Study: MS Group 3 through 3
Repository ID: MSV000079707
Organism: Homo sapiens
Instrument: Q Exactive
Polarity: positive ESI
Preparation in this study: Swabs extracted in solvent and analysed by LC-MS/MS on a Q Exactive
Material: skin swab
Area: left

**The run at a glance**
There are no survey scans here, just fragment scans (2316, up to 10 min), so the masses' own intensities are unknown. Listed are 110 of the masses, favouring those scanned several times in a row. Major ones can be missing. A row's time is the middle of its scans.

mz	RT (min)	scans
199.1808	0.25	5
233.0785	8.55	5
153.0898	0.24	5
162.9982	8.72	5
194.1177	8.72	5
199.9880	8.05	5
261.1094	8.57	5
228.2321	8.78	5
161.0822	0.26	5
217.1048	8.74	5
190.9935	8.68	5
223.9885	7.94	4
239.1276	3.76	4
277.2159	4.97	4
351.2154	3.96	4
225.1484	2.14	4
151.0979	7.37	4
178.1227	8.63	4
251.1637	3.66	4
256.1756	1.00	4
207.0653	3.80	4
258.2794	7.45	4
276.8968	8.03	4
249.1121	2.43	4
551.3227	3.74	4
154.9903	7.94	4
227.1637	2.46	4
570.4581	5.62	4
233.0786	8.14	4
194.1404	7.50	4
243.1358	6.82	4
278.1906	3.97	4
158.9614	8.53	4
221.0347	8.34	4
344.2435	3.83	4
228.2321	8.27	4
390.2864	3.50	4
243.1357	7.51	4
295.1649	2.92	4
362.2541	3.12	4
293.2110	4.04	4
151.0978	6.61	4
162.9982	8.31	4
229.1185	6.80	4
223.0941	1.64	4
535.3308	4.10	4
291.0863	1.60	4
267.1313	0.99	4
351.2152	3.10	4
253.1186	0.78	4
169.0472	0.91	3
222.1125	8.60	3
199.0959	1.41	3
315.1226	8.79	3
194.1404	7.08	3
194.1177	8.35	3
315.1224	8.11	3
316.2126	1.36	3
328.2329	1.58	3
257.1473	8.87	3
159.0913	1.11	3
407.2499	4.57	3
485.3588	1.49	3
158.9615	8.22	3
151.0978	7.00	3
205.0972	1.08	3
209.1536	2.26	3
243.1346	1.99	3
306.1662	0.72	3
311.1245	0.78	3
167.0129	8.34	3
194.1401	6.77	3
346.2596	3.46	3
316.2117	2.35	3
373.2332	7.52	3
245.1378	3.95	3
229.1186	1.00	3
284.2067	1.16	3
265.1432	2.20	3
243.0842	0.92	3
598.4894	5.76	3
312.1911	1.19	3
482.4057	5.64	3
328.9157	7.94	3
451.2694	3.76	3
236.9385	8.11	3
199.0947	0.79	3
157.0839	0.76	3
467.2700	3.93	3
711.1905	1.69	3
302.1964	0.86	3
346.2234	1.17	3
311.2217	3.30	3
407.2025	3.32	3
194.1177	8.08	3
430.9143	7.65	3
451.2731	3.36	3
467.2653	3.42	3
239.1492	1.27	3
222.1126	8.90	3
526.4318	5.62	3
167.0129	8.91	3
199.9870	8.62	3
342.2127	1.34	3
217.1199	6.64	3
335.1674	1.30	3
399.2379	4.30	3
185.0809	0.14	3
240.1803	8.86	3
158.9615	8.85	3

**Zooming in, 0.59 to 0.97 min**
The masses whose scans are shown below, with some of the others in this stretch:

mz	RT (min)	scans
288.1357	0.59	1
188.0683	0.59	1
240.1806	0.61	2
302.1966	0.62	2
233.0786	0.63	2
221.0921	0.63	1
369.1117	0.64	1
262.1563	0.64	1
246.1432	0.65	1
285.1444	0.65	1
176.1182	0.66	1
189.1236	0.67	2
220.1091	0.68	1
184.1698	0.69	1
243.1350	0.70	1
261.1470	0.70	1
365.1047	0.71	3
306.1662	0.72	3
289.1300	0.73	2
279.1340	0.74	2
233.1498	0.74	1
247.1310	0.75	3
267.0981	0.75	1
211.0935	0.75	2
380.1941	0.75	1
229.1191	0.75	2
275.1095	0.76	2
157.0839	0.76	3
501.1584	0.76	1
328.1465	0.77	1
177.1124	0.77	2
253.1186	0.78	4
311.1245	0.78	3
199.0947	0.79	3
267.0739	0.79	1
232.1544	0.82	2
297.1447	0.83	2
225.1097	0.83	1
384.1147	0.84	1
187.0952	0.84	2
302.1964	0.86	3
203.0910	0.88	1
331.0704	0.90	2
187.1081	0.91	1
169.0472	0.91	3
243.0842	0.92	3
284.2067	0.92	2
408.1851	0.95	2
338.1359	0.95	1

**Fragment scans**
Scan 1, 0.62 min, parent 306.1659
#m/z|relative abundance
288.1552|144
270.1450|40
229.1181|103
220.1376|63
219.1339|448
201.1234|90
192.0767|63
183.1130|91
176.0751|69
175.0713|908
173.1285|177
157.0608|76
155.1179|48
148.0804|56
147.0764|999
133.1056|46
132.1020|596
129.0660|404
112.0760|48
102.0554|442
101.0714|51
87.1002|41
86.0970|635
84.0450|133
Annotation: C12H24N3O6+; most likely C12H23N3O6 as [M+H]+. No structure assigned. (p = 0.98). Class: Polypeptides.
Peaks: m/z 84.0450 C4H6NO+; m/z 86.0970 C5H12N+; m/z 101.0714 C4H9N2O+; m/z 102.0554 C4H8NO2+; m/z 112.0760 C6H10NO+; m/z 129.0660 C5H9N2O2+; m/z 132.1020 C6H14NO2+; m/z 147.0764 C5H11N2O3+; m/z 155.1179 C8H15N2O+; m/z 157.0608 C6H9N2O3+; m/z 173.1285 C8H17N2O2+; m/z 175.0713 C6H11N2O4+; m/z 183.1130 C9H15N2O2+; m/z 192.0767 C9H10N3O2+; m/z 201.1234 C9H17N2O3+; m/z 219.1339 C9H19N2O4+ (loss of C3H5NO2); m/z 229.1181 C10H17N2O4+ (loss of C2H7NO2); m/z 270.1450 C12H20N3O4+ (loss of 2 H2O); m/z 288.1552 C12H22N3O5+ (loss of H2O)
Structure candidates for C12H23N3O6 [M+H]+, most likely first: Ser-Ser-Leu, CC(C)CC(NC(=O)C(CO)NC(=O)C(N)CO)C(=O)O (49%); Ser-Ser-Ile, CCC(C)C(NC(=O)C(CO)NC(=O)C(N)CO)C(=O)O (10%); something else (41%)

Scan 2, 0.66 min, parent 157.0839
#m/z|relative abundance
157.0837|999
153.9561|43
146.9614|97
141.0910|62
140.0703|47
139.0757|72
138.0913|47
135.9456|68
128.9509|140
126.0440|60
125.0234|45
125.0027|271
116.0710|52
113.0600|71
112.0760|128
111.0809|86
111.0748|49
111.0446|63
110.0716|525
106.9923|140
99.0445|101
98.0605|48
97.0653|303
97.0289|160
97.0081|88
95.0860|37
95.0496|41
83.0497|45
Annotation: Best ion formula, uncertain: C6H14NaO3+. This spectrum alone may not be enough to confirm it.

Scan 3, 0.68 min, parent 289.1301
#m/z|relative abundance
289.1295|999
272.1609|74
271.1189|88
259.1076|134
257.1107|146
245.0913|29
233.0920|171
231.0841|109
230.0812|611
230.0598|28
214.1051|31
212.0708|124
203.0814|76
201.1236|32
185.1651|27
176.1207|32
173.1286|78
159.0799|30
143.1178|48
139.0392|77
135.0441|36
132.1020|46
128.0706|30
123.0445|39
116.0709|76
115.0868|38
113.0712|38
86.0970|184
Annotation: C14H17N4O3+; most likely C14H16N4O3 as [M+H]+. No structure assigned. This scan alone may not settle the call. (p = 0.71).
Peaks: m/z 86.0970 C5H12N+; m/z 113.0712 C5H9N2O+; m/z 115.0868 C5H11N2O+; m/z 116.0709 C5H10NO2+; m/z 123.0445 C7H7O2+; m/z 128.0706 C6H10NO2+; m/z 135.0441 C8H7O2+; m/z 139.0392 C7H7O3+; m/z 203.0814 C11H11N2O2+ (loss of C3H6N2O); m/z 212.0708 C13H10NO2+ (loss of CH7N3O); m/z 230.0812 C13H12NO3+ (loss of CH5N3); m/z 233.0920 C12H13N2O3+ (loss of C2H4N2); m/z 271.1189 C14H15N4O2+ (loss of H2O); m/z 289.1295 C14H17N4O3+ (precursor)

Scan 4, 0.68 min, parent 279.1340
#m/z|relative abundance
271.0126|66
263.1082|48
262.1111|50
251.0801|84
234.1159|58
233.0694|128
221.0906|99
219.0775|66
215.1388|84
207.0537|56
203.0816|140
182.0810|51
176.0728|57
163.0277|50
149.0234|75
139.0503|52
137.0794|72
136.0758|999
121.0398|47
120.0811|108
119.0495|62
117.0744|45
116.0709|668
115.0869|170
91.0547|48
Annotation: Tentative: tyrosyl-proline (C14H18N2O4, [M+H]+), NC(Cc1ccc(O)cc1)C(=O)N1CCCC1C(=O)O, or a close isomer.
Peaks: m/z 91.0547 C7H7+; m/z 116.0709 C5H10NO2+; m/z 119.0495 C8H7O+; m/z 120.0811 C8H10N+; m/z 136.0758 C8H10NO+; m/z 149.0234 C8H5O3+

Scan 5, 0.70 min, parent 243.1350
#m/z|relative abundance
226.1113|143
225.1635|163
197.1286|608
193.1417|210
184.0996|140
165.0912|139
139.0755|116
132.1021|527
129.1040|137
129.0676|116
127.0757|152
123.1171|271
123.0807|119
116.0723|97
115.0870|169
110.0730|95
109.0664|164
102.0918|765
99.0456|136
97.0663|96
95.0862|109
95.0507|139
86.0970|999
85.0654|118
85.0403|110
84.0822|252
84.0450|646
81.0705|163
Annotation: Best ion formula, uncertain: C11H19N2O4+. This scan alone may not settle the call. (p = 0.59).
Peaks: m/z 81.0705 C6H9+; m/z 84.0450 C4H6NO+; m/z 85.0403 C3H5N2O+; m/z 85.0654 C5H9O+; m/z 86.0970 C5H12N+; m/z 95.0862 C7H11+; m/z 102.0918 C5H12NO+; m/z 115.0870 C5H11N2O+; m/z 123.1171 C9H15+; m/z 127.0757 C7H11O2+; m/z 132.1021 C6H14NO2+; m/z 139.0755 C8H11O2+; m/z 165.0912 C10H13O2+ (loss of CH6N2O2); m/z 197.1286 C10H17N2O2+ (loss of CH2O2)

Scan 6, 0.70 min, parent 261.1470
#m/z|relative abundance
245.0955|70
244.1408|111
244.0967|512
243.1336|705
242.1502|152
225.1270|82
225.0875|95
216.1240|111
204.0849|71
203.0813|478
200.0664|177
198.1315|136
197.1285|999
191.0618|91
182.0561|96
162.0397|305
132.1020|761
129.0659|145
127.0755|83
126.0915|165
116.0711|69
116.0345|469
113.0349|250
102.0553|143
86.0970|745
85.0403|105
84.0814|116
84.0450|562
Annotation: Small ions: 127.0755 C7H11O2+, 126.0915 C7H12NO+, 116.0711 C5H10NO2+, 86.0970 C5H12N+, 85.0403 C3H5N2O+, 84.0814 C5H10N+, 84.0450 C4H6NO+. Possible markers: 86.0970 (leucine or isoleucine immonium), 84.0450 (glutamate or glutamine fragment). Formula: undetermined. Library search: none.

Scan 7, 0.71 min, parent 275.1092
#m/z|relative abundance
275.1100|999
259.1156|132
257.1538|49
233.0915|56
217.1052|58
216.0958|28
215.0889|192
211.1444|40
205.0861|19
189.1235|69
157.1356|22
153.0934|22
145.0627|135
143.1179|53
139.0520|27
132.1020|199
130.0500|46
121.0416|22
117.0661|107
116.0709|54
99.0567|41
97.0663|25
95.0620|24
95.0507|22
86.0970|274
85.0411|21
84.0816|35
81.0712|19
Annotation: Neutral losses: C2H4O2 to 215.0889. Formula: undetermined. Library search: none.

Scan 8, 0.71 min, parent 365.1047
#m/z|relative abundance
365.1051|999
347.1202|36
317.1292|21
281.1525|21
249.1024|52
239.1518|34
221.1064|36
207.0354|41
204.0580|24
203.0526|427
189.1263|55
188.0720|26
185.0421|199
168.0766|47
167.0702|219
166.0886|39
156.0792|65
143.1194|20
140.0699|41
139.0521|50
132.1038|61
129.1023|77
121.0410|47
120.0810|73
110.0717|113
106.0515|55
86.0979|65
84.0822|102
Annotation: Neutral losses: C6H10O5 to 203.0526, C6H12O6 to 185.0421. Small ions: 168.0766 C7H10N3O2+, 120.0810 C8H10N+, 110.0717 C5H8N3+. Possible markers: 120.0810 (phenylalanine immonium), 110.0717 (histidine immonium). Formula: undetermined. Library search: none.

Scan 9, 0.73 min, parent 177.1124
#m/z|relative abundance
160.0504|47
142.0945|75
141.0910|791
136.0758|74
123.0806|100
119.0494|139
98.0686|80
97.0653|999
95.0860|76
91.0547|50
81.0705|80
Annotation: C8H17O4+; most likely C8H16O4 as [M+H]+. No structure assigned. (p = 0.97).
Peaks: m/z 81.0705 C6H9+; m/z 91.0547 C7H7+; m/z 95.0860 C7H11+; m/z 97.0653 C6H9O+; m/z 141.0910 C8H13O2+ (loss of 2 H2O)
Structure candidates for C8H16O4 [M+H]+, most likely first: CC(O)C1(O)CCC(O)OC1C (in silico) (18%); 2,3-Dihydropyrenophorolic acid, CC(O)CCC(O)CCC(=O)O (4%); something else (78%)

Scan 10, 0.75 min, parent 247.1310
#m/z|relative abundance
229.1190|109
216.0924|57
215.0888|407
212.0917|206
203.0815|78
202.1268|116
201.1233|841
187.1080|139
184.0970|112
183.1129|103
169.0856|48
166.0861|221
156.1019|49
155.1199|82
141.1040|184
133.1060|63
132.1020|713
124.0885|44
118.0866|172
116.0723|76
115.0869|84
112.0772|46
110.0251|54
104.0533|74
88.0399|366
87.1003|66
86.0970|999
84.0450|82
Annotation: Small ions: 118.0866 C5H12NO2+, 115.0869 C5H11N2O+, 88.0399 C3H6NO2+, 86.0970 C5H12N+, 84.0450 C4H6NO+. Possible markers: 86.0970 (leucine or isoleucine immonium). Formula: undetermined. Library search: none.

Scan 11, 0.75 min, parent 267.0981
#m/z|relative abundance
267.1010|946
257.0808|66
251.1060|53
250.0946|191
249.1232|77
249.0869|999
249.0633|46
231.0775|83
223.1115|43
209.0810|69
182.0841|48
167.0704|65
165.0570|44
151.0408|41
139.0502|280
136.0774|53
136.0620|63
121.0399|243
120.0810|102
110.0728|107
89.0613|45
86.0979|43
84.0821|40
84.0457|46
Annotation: Neutral losses: C6H10O4 to 121.0399. Candidate ion formulas, none certain: C12H15N2O5+, score 0.71. If right, neutral C12H14N2O5, [M+H]+. Under C12H15N2O5+: fragments: 249.0869 C12H13N2O4+, 231.0775 C12H11N2O3+, 209.0810 C11H13O4+, 167.0704 C9H11O3+, 139.0502 C6H7N2O2+, 121.0399 C6H5N2O+, 120.0810 C8H10N+. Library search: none.

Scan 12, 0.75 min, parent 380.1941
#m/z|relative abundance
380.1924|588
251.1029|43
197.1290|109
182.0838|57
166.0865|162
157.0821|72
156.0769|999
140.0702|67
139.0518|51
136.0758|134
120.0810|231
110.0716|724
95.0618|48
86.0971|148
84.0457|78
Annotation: Best ion formula, uncertain: C17H26N5O5+. (p = 0.61).
Peaks: m/z 86.0971 C5H12N+; m/z 110.0716 C5H8N3+; m/z 120.0810 C8H10N+; m/z 136.0758 C8H10NO+; m/z 140.0702 C7H10NO2+; m/z 156.0769 C6H10N3O2+; m/z 166.0865 C9H12NO2+; m/z 197.1290 C10H17N2O2+; m/z 251.1029 C12H15N2O4+; m/z 380.1924 C17H26N5O5+ (precursor)
Structure candidates for C17H25N5O5 [M+H]+, most likely first: CCC(C)C(NC(=O)C1CCC(=O)N1)C(=O)NC(Cc1cnc[nH]1)C(=O)O (in silico) (12%); something else (88%)

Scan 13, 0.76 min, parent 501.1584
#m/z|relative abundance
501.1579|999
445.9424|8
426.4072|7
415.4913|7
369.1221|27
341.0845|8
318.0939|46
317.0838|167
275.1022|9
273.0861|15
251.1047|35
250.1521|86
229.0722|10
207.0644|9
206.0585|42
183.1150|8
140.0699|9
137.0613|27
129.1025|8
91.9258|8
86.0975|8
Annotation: C20H30NaO13+; most likely C20H30O13 as [M+Na]+. No structure assigned. This scan alone may not settle the call. (p = 0.90).
Peaks: m/z 206.0585 C11H10O4+•; m/z 229.0722 C10H13O6+; m/z 317.0838 C11H18NaO9+; m/z 341.0845 C13H18NaO9+; m/z 501.1579 C20H30NaO13+ (precursor)

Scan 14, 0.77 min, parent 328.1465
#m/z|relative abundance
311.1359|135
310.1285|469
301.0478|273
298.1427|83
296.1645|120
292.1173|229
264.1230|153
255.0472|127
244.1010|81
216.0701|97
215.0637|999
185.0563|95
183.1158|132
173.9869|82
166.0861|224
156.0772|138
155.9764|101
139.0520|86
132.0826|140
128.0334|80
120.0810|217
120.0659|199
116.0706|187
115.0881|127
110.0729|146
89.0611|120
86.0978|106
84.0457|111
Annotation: Small ions: 156.0772 C6H10N3O2+, 120.0810 C8H10N+, 120.0659 C4H10NO3+, 116.0706 C5H10NO2+. Possible markers: 120.0810 (phenylalanine immonium). Formula: undetermined. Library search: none.

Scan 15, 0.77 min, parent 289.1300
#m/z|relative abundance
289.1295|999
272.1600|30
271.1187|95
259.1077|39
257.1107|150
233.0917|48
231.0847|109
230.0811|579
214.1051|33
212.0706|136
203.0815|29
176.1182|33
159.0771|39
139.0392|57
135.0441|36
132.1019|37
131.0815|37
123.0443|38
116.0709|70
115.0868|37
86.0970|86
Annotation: The ion is C14H17N4O3+. (p = 0.93).
Peaks: m/z 86.0970 C5H12N+; m/z 115.0868 C5H11N2O+; m/z 116.0709 C5H10NO2+; m/z 123.0443 C7H7O2+; m/z 131.0815 C5H11N2O2+; m/z 135.0441 C8H7O2+; m/z 139.0392 C7H7O3+; m/z 159.0771 C6H11N2O3+; m/z 176.1182 C10H14N3+; m/z 203.0815 C11H11N2O2+ (loss of C3H6N2O); m/z 212.0706 C13H10NO2+ (loss of CH7N3O); m/z 230.0811 C13H12NO3+ (loss of CH5N3); m/z 233.0917 C12H13N2O3+ (loss of C2H4N2); m/z 271.1187 C14H15N4O2+ (loss of H2O); m/z 289.1295 C14H17N4O3+ (precursor)

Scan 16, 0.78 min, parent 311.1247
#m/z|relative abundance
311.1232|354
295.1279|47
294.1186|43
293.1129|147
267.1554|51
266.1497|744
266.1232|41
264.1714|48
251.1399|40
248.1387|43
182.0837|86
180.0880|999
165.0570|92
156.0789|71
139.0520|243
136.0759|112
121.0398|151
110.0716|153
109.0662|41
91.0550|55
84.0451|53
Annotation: C14H19N2O6+; most likely C14H18N2O6 as [M+H]+. No structure assigned. (p = 0.81).
Peaks: m/z 84.0451 C4H6NO+; m/z 91.0550 C7H7+; m/z 121.0398 C6H5N2O+; m/z 136.0759 C8H10NO+; m/z 180.0880 C6H14NO5+; m/z 293.1129 C14H17N2O5+ (loss of H2O); m/z 311.1232 C14H19N2O6+ (precursor)
Structure candidates for C14H18N2O6 [M+H]+, most likely first: Glutamyltyrosine, NC(CCC(=O)NC(Cc1ccc(O)cc1)C(=O)O)C(=O)O (8%); alpha-Glutamyl-Tyrosine, NC(CCC(=O)O)C(=O)NC(Cc1ccc(O)cc1)C(=O)O (4%); something else (88%)

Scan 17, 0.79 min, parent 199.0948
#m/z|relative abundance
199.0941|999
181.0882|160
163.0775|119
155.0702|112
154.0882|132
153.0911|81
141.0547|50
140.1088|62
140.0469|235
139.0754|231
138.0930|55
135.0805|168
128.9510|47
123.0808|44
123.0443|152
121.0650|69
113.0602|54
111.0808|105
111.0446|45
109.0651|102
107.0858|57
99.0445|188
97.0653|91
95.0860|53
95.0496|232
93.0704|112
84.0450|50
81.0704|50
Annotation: Appears at about the same time as scan 9, and together they fit one molecule, C8H16O4, as [M+H]+ there and [M+Na]+ here. From this scan alone: Small ions: 141.0547 C7H9O3+, 123.0443 C7H7O2+, 121.0650 C8H9O+, 107.0858 C8H11+. Formula: undetermined. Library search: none.

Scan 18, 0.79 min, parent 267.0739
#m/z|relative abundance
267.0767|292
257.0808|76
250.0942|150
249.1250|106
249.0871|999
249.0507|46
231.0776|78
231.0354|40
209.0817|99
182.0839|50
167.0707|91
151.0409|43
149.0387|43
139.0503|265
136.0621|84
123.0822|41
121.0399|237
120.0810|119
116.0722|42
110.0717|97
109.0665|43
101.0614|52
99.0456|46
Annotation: The ion is C10H16KN2O4+. This ion alone may not settle the call.

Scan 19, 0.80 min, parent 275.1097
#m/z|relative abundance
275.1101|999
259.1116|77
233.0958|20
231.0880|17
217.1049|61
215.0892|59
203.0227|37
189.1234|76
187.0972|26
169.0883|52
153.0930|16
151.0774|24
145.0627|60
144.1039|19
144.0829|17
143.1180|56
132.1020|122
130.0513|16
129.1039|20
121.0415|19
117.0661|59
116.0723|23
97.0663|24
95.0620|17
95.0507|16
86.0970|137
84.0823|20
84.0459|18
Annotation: Neutral losses: C2H4O2 to 215.0892. Small ions: 143.1180 C7H15N2O+, 132.1020 C6H14NO2+, 117.0661 C4H9N2O2+. Formula: undetermined. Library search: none.

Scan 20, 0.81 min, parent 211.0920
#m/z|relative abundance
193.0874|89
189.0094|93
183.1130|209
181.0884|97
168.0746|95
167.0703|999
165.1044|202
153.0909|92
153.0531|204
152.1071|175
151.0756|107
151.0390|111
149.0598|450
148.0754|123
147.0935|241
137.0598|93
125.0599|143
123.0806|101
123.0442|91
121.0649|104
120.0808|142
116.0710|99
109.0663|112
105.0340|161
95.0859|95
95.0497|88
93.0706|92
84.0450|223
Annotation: Small ions: 152.1071 C9H14NO+, 121.0649 C8H9O+, 95.0859 C7H11+, 95.0497 C6H7O+, 93.0706 C7H9+, 84.0450 C4H6NO+. Possible markers: 84.0450 (glutamate or glutamine fragment). Formula: undetermined. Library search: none.

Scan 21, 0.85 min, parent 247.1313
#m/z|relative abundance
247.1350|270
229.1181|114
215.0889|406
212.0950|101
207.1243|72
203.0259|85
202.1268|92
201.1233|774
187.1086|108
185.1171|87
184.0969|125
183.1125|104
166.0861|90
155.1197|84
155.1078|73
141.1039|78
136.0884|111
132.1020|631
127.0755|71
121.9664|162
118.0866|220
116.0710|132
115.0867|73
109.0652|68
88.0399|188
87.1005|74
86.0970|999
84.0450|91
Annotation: Neutral losses: H2O + NH3 to 212.0950. Small ions: 127.0755 C7H11O2+, 116.0710 C5H10NO2+, 115.0867 C5H11N2O+, 109.0652 C7H9O+, 88.0399 C3H6NO2+, 86.0970 C5H12N+, 84.0450 C4H6NO+. Possible markers: 86.0970 (leucine or isoleucine immonium). Formula: undetermined. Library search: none.

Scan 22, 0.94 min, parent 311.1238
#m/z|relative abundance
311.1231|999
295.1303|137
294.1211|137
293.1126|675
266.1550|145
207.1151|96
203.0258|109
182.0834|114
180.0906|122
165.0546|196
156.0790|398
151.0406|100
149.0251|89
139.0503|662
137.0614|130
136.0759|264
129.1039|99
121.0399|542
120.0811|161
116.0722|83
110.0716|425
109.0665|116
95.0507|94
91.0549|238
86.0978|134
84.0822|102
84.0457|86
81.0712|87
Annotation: C14H19N2O6+; most likely C14H18N2O6 as [M+H]+. No structure assigned. This scan alone may not settle the call. (p = 0.74).
Peaks: m/z 91.0549 C7H7+; m/z 120.0811 C8H10N+; m/z 121.0399 C6H5N2O+; m/z 136.0759 C8H10NO+; m/z 139.0503 C6H7N2O2+; m/z 165.0546 C9H9O3+; m/z 180.0906 C9H12N2O2+•; m/z 182.0834 C12H10N2+•; m/z 293.1126 C14H17N2O5+ (loss of H2O); m/z 294.1211 C14H18N2O5+•; m/z 311.1231 C14H19N2O6+ (precursor)

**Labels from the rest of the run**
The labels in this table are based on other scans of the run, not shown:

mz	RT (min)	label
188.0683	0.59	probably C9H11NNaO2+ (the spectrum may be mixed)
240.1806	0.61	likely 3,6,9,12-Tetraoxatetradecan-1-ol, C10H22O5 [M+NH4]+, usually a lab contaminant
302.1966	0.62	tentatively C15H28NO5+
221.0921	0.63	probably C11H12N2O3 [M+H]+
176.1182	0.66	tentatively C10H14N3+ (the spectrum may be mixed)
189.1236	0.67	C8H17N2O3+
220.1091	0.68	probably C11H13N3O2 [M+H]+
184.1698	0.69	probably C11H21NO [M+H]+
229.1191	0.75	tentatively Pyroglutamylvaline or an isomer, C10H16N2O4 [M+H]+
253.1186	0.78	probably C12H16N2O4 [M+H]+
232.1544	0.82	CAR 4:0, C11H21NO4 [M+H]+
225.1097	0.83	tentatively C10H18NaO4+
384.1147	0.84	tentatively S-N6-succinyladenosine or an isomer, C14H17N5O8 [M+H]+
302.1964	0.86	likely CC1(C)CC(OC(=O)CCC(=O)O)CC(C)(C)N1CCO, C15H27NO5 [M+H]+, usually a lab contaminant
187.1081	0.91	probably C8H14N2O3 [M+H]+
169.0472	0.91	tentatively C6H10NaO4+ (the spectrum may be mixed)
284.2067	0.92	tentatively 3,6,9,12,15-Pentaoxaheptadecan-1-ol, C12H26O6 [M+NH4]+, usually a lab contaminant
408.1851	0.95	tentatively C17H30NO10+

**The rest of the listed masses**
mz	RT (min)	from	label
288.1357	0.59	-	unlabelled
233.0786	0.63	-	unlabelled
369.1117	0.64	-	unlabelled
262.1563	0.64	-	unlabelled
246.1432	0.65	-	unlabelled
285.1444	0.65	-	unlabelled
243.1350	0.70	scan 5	tentatively C11H19N2O4+
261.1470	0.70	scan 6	unlabelled
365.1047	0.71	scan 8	unlabelled
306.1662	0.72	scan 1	probably C12H23N3O6 [M+H]+
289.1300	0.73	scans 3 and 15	probably C14H16N4O3 [M+H]+
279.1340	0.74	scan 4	tentatively tyrosyl-proline or an isomer, C14H18N2O4 [M+H]+
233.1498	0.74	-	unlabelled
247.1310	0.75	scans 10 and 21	unlabelled
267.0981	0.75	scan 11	unlabelled
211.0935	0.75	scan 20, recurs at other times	unlabelled (perhaps background, or a peak's tail)
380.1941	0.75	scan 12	tentatively C17H26N5O5+
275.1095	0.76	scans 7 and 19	unlabelled
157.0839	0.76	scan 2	tentatively C6H14NaO3+
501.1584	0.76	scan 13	probably C20H30O13 [M+Na]+
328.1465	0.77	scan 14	unlabelled
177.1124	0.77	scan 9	probably C8H16O4 [M+H]+
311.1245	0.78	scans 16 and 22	probably C14H18N2O6 [M+H]+
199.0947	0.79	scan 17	unlabelled
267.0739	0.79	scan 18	probably C10H16KN2O4+
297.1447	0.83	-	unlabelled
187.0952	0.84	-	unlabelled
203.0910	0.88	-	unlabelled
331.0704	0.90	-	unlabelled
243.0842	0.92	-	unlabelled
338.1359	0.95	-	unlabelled